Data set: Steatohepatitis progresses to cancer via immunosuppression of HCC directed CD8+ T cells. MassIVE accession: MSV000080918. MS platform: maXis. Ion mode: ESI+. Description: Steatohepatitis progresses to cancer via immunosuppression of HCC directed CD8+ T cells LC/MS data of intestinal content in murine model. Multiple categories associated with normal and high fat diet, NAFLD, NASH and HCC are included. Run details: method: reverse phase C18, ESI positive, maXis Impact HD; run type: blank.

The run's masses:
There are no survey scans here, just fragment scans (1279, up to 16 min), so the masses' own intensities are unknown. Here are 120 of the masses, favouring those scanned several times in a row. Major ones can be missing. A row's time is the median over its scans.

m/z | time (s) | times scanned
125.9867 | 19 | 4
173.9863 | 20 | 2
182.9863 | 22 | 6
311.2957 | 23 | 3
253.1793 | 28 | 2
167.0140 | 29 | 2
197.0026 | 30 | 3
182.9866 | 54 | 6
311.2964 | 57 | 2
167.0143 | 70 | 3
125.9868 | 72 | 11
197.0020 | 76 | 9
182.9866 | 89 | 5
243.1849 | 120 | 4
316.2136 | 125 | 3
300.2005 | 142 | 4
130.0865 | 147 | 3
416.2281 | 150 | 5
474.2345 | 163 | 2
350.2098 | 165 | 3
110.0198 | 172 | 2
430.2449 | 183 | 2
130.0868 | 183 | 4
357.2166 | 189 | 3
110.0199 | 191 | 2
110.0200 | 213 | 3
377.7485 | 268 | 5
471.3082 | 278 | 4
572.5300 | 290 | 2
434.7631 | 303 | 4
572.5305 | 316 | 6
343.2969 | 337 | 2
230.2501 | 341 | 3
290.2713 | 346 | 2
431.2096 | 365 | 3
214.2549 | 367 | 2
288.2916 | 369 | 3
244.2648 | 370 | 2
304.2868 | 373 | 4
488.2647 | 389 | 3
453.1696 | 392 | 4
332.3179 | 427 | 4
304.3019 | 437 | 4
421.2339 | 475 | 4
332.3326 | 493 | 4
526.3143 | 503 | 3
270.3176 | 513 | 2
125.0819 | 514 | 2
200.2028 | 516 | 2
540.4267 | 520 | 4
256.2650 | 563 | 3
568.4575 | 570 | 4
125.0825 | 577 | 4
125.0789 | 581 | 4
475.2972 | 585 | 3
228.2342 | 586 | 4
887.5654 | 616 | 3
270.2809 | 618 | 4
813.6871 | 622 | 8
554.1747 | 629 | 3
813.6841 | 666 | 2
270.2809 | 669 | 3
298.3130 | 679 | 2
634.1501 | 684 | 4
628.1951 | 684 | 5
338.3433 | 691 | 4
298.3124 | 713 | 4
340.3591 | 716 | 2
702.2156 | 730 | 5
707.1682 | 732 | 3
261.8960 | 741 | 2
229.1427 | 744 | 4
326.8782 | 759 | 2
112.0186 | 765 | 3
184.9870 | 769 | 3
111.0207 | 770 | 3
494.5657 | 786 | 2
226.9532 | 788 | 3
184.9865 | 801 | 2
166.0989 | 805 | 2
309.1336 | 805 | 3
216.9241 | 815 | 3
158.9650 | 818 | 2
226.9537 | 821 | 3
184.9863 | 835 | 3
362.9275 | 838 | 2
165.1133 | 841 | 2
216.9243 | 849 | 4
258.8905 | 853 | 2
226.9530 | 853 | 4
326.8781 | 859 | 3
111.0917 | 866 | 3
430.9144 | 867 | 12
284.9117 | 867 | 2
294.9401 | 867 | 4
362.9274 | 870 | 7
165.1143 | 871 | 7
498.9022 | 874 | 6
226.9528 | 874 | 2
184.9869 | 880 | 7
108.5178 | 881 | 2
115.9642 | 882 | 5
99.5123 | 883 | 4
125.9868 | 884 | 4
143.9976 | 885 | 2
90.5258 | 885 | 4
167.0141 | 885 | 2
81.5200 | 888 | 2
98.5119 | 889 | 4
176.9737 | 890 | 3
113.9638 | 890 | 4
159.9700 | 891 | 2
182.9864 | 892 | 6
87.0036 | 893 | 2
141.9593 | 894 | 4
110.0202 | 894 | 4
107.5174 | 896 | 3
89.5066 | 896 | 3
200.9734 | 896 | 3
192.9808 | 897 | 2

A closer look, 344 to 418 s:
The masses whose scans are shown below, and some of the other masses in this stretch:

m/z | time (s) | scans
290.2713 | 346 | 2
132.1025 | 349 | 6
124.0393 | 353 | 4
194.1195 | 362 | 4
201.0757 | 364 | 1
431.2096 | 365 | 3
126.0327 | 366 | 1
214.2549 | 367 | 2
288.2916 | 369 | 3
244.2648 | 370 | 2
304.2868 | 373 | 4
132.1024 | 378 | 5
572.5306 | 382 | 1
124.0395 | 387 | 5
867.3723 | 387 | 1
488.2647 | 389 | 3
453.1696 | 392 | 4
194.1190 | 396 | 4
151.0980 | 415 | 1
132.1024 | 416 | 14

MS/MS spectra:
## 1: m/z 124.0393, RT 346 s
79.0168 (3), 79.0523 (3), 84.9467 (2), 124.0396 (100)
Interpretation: Ion formula probably C6H6NO2+.

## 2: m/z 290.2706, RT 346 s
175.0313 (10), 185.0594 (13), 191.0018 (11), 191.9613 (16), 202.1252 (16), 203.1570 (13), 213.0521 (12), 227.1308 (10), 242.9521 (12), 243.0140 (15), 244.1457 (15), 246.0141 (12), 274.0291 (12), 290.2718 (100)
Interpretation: Ion formula probably C16H36NO3+. A better scan would help confirm this. Some main peaks are unassigned, so the spectrum may be mixed.

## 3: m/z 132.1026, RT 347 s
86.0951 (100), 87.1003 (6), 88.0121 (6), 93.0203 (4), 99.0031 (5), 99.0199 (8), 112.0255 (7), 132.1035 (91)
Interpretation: Formula candidates: C6H14NO2+ 0.51. The first would be C6H13NO2 as [M+H]+. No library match.

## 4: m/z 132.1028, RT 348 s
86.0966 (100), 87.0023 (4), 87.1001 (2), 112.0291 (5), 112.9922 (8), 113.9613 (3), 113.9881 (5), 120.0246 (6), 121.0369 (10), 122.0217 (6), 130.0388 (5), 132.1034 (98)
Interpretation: C6H14NO2+; most likely C6H13NO2 as [M+H]+. No structure assigned. (p = 0.92). Class: Carboxylic acids and derivatives. A better scan would help confirm this.
Peak formulas, by exact mass: 132.1034 C6H14NO2+ precursor; 86.0966 C5H12N+ (CH2O2 lost)
Chance of each structure for C6H13NO2 [M+H]+: Leucine, CC(C)CC(N)C(=O)O (0.41); Isoleucine, CCC(C)C(N)C(=O)O (0.08); other (0.51)

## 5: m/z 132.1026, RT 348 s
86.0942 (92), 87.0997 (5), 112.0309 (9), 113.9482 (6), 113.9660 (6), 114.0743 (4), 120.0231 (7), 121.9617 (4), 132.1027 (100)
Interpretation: Composition C6H14NO2+; not identified further. A better scan would help confirm this.

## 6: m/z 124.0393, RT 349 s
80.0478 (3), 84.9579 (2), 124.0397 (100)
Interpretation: C6H6NO2+; most likely C6H5NO2 as [M+H]+. No structure assigned. (p = 0.85).
Peak formulas, by exact mass: 124.0397 C6H6NO2+ precursor; 80.0478 C5H6N+ (CO2 lost)
Chance of each structure: nicotinic acid, O=C(O)c1cccnc1 as [M+H]+ (0.26); Isonicotinic acid, O=C(O)c1ccncc1 as [M+H]+ (0.08); pyridin-1-ium-1-carboxylic acid, O=C(O)[n+]1ccccc1 as [M]+ (0.04); other (0.62)

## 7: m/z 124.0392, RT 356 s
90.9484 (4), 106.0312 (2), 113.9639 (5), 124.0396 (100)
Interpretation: Ion formula probably C6H6NO2+. A better scan would help confirm this.

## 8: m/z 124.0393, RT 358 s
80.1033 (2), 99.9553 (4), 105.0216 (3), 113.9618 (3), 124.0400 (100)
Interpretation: Composition C6H6NO2+; not identified further. A better scan would help confirm this.

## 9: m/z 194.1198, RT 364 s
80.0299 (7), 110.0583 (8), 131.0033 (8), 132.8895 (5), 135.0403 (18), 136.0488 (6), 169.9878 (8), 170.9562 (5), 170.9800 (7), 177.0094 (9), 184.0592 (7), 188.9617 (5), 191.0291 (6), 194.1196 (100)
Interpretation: Composition C11H16NO2+; not identified further. A better scan would help confirm this.

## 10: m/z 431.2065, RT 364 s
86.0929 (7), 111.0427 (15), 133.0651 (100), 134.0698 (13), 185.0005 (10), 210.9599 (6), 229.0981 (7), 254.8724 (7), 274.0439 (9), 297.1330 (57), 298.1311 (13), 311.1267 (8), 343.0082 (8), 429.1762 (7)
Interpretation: Ion formula probably C24H31O7+. A better scan would help confirm this. (p = 0.81).
Peak formulas, by exact mass: 311.1267 C19H19O4+ (C5H12O3 lost); 297.1330 C15H21O6+ (C9H10O lost); 133.0651 C9H9O+; 111.0427 C6H7O2+

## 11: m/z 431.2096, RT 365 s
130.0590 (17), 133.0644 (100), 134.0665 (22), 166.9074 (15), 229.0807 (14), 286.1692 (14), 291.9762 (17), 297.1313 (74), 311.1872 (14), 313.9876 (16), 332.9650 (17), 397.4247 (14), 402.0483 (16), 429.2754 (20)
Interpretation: Ion formula probably C24H31O7+. A better scan would help confirm this. Some main peaks are unassigned, so the spectrum may be mixed.

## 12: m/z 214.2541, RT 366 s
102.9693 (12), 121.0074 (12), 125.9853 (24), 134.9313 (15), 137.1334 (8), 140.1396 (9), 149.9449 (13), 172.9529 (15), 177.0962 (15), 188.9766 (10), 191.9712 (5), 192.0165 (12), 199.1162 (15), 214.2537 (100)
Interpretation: Composition C14H32N+; not identified further. A better scan would help confirm this. Some main peaks are unassigned, so the spectrum may be mixed.

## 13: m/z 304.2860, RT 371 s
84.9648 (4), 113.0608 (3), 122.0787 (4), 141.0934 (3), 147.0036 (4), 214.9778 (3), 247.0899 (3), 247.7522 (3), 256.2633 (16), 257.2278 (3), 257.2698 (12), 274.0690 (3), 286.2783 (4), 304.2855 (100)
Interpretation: Ion formula probably C17H38NO3+. A better scan would help confirm this.

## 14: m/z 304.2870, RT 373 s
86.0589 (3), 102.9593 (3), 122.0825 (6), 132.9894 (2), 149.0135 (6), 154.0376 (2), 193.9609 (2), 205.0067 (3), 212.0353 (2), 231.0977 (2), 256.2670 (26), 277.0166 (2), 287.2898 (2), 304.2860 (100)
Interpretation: Ion formula probably C17H38NO3+. A better scan would help confirm this.

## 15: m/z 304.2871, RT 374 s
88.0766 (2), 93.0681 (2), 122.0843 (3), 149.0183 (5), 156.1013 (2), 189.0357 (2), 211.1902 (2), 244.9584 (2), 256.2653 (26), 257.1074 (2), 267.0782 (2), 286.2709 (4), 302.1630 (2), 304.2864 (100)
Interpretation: Ion formula probably C17H38NO3+. A better scan would help confirm this. (p = 0.78).
Peak formulas, by exact mass: 304.2864 C17H38NO3+ precursor; 286.2709 C17H36NO2+ (H2O lost); 256.2653 C16H34NO+ (CH4O2 lost); 93.0681 C7H9+; 88.0766 C4H10NO+

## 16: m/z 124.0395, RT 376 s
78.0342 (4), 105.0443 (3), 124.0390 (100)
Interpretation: C6H6NO2+; most likely C6H5NO2 as [M+H]+. No structure assigned. A better scan would help confirm this. (p = 0.91).
Peak formulas, by exact mass: 124.0390 C6H6NO2+ precursor; 78.0342 C5H4N+ (CH2O2 lost)
Chance of each structure for C6H5NO2 [M+H]+: Picolinic acid, O=C(O)c1ccccn1 (0.29); 3-azabicyclo[3.2.0]hept-5-ene-2,7-dione, O=C1C=C2CNC(=O)C12 (0.03); other (0.68)

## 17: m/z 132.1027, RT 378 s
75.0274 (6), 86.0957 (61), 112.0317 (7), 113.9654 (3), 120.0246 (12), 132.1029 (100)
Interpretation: C6H14NO2+; most likely C6H13NO2 as [M+H]+. No structure assigned. (p = 0.89). Class: Carboxylic acids and derivatives.
Peak formulas, by exact mass: 132.1029 C6H14NO2+ precursor; 86.0957 C5H12N+ (CH2O2 lost)
Chance of each structure for C6H13NO2 [M+H]+: Isoleucine, CCC(C)C(N)C(=O)O (0.26); Leucine, CC(C)CC(N)C(=O)O (0.05); other (0.69)

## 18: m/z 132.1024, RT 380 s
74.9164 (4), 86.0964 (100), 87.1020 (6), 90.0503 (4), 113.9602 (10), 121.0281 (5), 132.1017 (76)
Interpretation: Tentatively Leucine, CC(C)CC(N)C(=O)O or a related isomer (C6H13NO2, [M+H]+). (p = 0.63). Class: Carboxylic acids and derivatives.
Peak formulas, by exact mass: 132.1017 C6H14NO2+ precursor; 86.0964 C5H12N+ (CH2O2 lost)

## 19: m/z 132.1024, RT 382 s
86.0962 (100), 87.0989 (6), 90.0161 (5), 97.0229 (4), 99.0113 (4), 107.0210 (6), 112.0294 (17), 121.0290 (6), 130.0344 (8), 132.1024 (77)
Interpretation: Tentatively Leucine, CC(C)CC(N)C(=O)O or a related isomer (C6H13NO2, [M+H]+). (p = 0.60). Class: Carboxylic acids and derivatives. A better scan would help confirm this.
Peak formulas, by exact mass: 132.1024 C6H14NO2+ precursor; 86.0962 C5H12N+ (CH2O2 lost)

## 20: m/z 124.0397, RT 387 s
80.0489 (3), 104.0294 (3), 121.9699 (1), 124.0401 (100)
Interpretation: Ion formula probably C6H6NO2+.

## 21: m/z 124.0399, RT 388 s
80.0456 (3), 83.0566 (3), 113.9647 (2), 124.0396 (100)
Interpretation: Composition C6H6NO2+; not identified further. A better scan would help confirm this.

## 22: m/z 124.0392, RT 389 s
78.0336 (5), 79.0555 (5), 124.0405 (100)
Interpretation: [M+H]+ of C6H5NO2; best candidate, uncertain: nicotinic acid, O=C(O)c1cccnc1. A better scan would help confirm this. (p = 0.51).
Peak formulas, by exact mass: 124.0405 C6H6NO2+ precursor; 78.0336 C5H4N+ (CH2O2 lost)
Chance of each structure for C6H5NO2 [M+H]+: nicotinic acid, O=C(O)c1cccnc1 (0.51); Isonicotinic acid, O=C(O)c1ccncc1 (0.09); other (0.40)

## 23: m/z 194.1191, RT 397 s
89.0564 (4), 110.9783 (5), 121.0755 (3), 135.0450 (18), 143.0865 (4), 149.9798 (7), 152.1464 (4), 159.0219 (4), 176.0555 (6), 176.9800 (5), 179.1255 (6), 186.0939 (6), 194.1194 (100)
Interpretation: Composition C11H16NO2+; not identified further. A better scan would help confirm this.

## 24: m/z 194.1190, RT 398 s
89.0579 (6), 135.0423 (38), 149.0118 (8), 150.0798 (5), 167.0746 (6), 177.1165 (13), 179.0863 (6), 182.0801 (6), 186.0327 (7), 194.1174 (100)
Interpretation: C11H16NO2+; most likely C11H15NO2 as [M+H]+. No structure assigned. A better scan would help confirm this. (p = 0.82).
Peak formulas, by exact mass: 194.1174 C11H16NO2+ precursor; 135.0423 C8H7O2+ (C3H9N lost)
Chance of each structure for C11H15NO2 [M+H]+: 1,3-Benzodioxolylbutanamine, CCC(N)Cc1ccc2c(c1)OCO2 (0.11); 4-(hydroxymethyl)-N-propylbenzamide, CCCNC(=O)c1ccc(CO)cc1 (0.03); other (0.86)

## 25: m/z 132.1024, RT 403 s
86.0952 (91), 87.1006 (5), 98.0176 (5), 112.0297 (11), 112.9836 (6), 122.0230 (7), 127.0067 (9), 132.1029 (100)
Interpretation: Tentatively Leucine, CC(C)CC(N)C(=O)O or a related isomer (C6H13NO2, [M+H]+). (p = 0.54). Class: Carboxylic acids and derivatives. A better scan would help confirm this.
Peak formulas, by exact mass: 132.1029 C6H14NO2+ precursor; 86.0952 C5H12N+ (CH2O2 lost)

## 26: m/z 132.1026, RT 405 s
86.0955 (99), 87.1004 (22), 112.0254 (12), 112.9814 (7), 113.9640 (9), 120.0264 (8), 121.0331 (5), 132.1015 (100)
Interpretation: C6H14NO2+; most likely C6H13NO2 as [M+H]+. No structure assigned. (p = 0.92). Class: Carboxylic acids and derivatives. A better scan would help confirm this.
Peak formulas, by exact mass: 132.1015 C6H14NO2+ precursor; 86.0955 C5H12N+ (CH2O2 lost)
Chance of each structure for C6H13NO2 [M+H]+: Leucine, CC(C)CC(N)C(=O)O (0.41); Isoleucine, CCC(C)C(N)C(=O)O (0.08); other (0.51)

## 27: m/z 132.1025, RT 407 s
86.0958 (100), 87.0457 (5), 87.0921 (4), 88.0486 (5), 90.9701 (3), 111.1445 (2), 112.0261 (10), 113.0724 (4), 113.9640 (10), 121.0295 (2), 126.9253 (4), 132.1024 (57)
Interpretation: C6H14NO2+; most likely C6H13NO2 as [M+H]+. No structure assigned. A better scan would help confirm this. (p = 0.84).
Peak formulas, by exact mass: 132.1024 C6H14NO2+ precursor; 87.0457 C4H7O2+ (C2H7N lost); 86.0958 C5H12N+ (CH2O2 lost)
Chance of each structure for C6H13NO2 [M+H]+: butylaminomethyl formate, CCCCNCOC=O (0.07); Isoleucine, CCC(C)C(N)C(=O)O (0.03); other (0.90)

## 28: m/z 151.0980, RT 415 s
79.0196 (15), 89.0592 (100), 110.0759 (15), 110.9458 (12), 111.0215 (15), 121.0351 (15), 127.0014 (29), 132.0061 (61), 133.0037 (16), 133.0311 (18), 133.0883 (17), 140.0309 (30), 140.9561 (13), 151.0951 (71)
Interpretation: Losses from the precursor: H2O to 133.0883. Fragments with one fitting formula: 89.0592 C4H9O2+. Commonly read as 89.0592 (polyethylene glycol unit), though other structures fit. Formula: undetermined. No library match.

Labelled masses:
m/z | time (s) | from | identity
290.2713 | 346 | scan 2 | tentatively C16H36NO3+ (the spectrum may be mixed)
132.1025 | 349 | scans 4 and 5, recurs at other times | probably C6H13NO2 [M+H]+ (perhaps background, or a peak's tail)
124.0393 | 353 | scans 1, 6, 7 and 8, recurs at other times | probably C6H5NO2 [M+H]+ (perhaps background, or a peak's tail)
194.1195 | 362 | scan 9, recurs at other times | probably C11H16NO2+ (perhaps background, or a peak's tail)
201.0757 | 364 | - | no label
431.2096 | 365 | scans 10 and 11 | tentatively C24H31O7+
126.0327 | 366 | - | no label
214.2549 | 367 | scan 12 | probably C14H32N+ (the spectrum may be mixed)
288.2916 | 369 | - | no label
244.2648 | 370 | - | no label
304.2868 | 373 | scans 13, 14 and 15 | tentatively C17H38NO3+
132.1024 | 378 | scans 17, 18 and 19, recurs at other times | tentatively Leucine or an isomer, C6H13NO2 [M+H]+ (perhaps background, or a peak's tail)
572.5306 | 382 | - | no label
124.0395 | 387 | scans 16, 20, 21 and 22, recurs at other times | tentatively nicotinic acid, C6H5NO2 [M+H]+ (perhaps background, or a peak's tail)
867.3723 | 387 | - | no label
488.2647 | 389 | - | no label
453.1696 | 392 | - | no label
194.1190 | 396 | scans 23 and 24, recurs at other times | probably C11H15NO2 [M+H]+ (perhaps background, or a peak's tail)
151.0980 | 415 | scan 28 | no label
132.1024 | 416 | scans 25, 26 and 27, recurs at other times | tentatively Leucine or an isomer, C6H13NO2 [M+H]+ (perhaps background, or a peak's tail)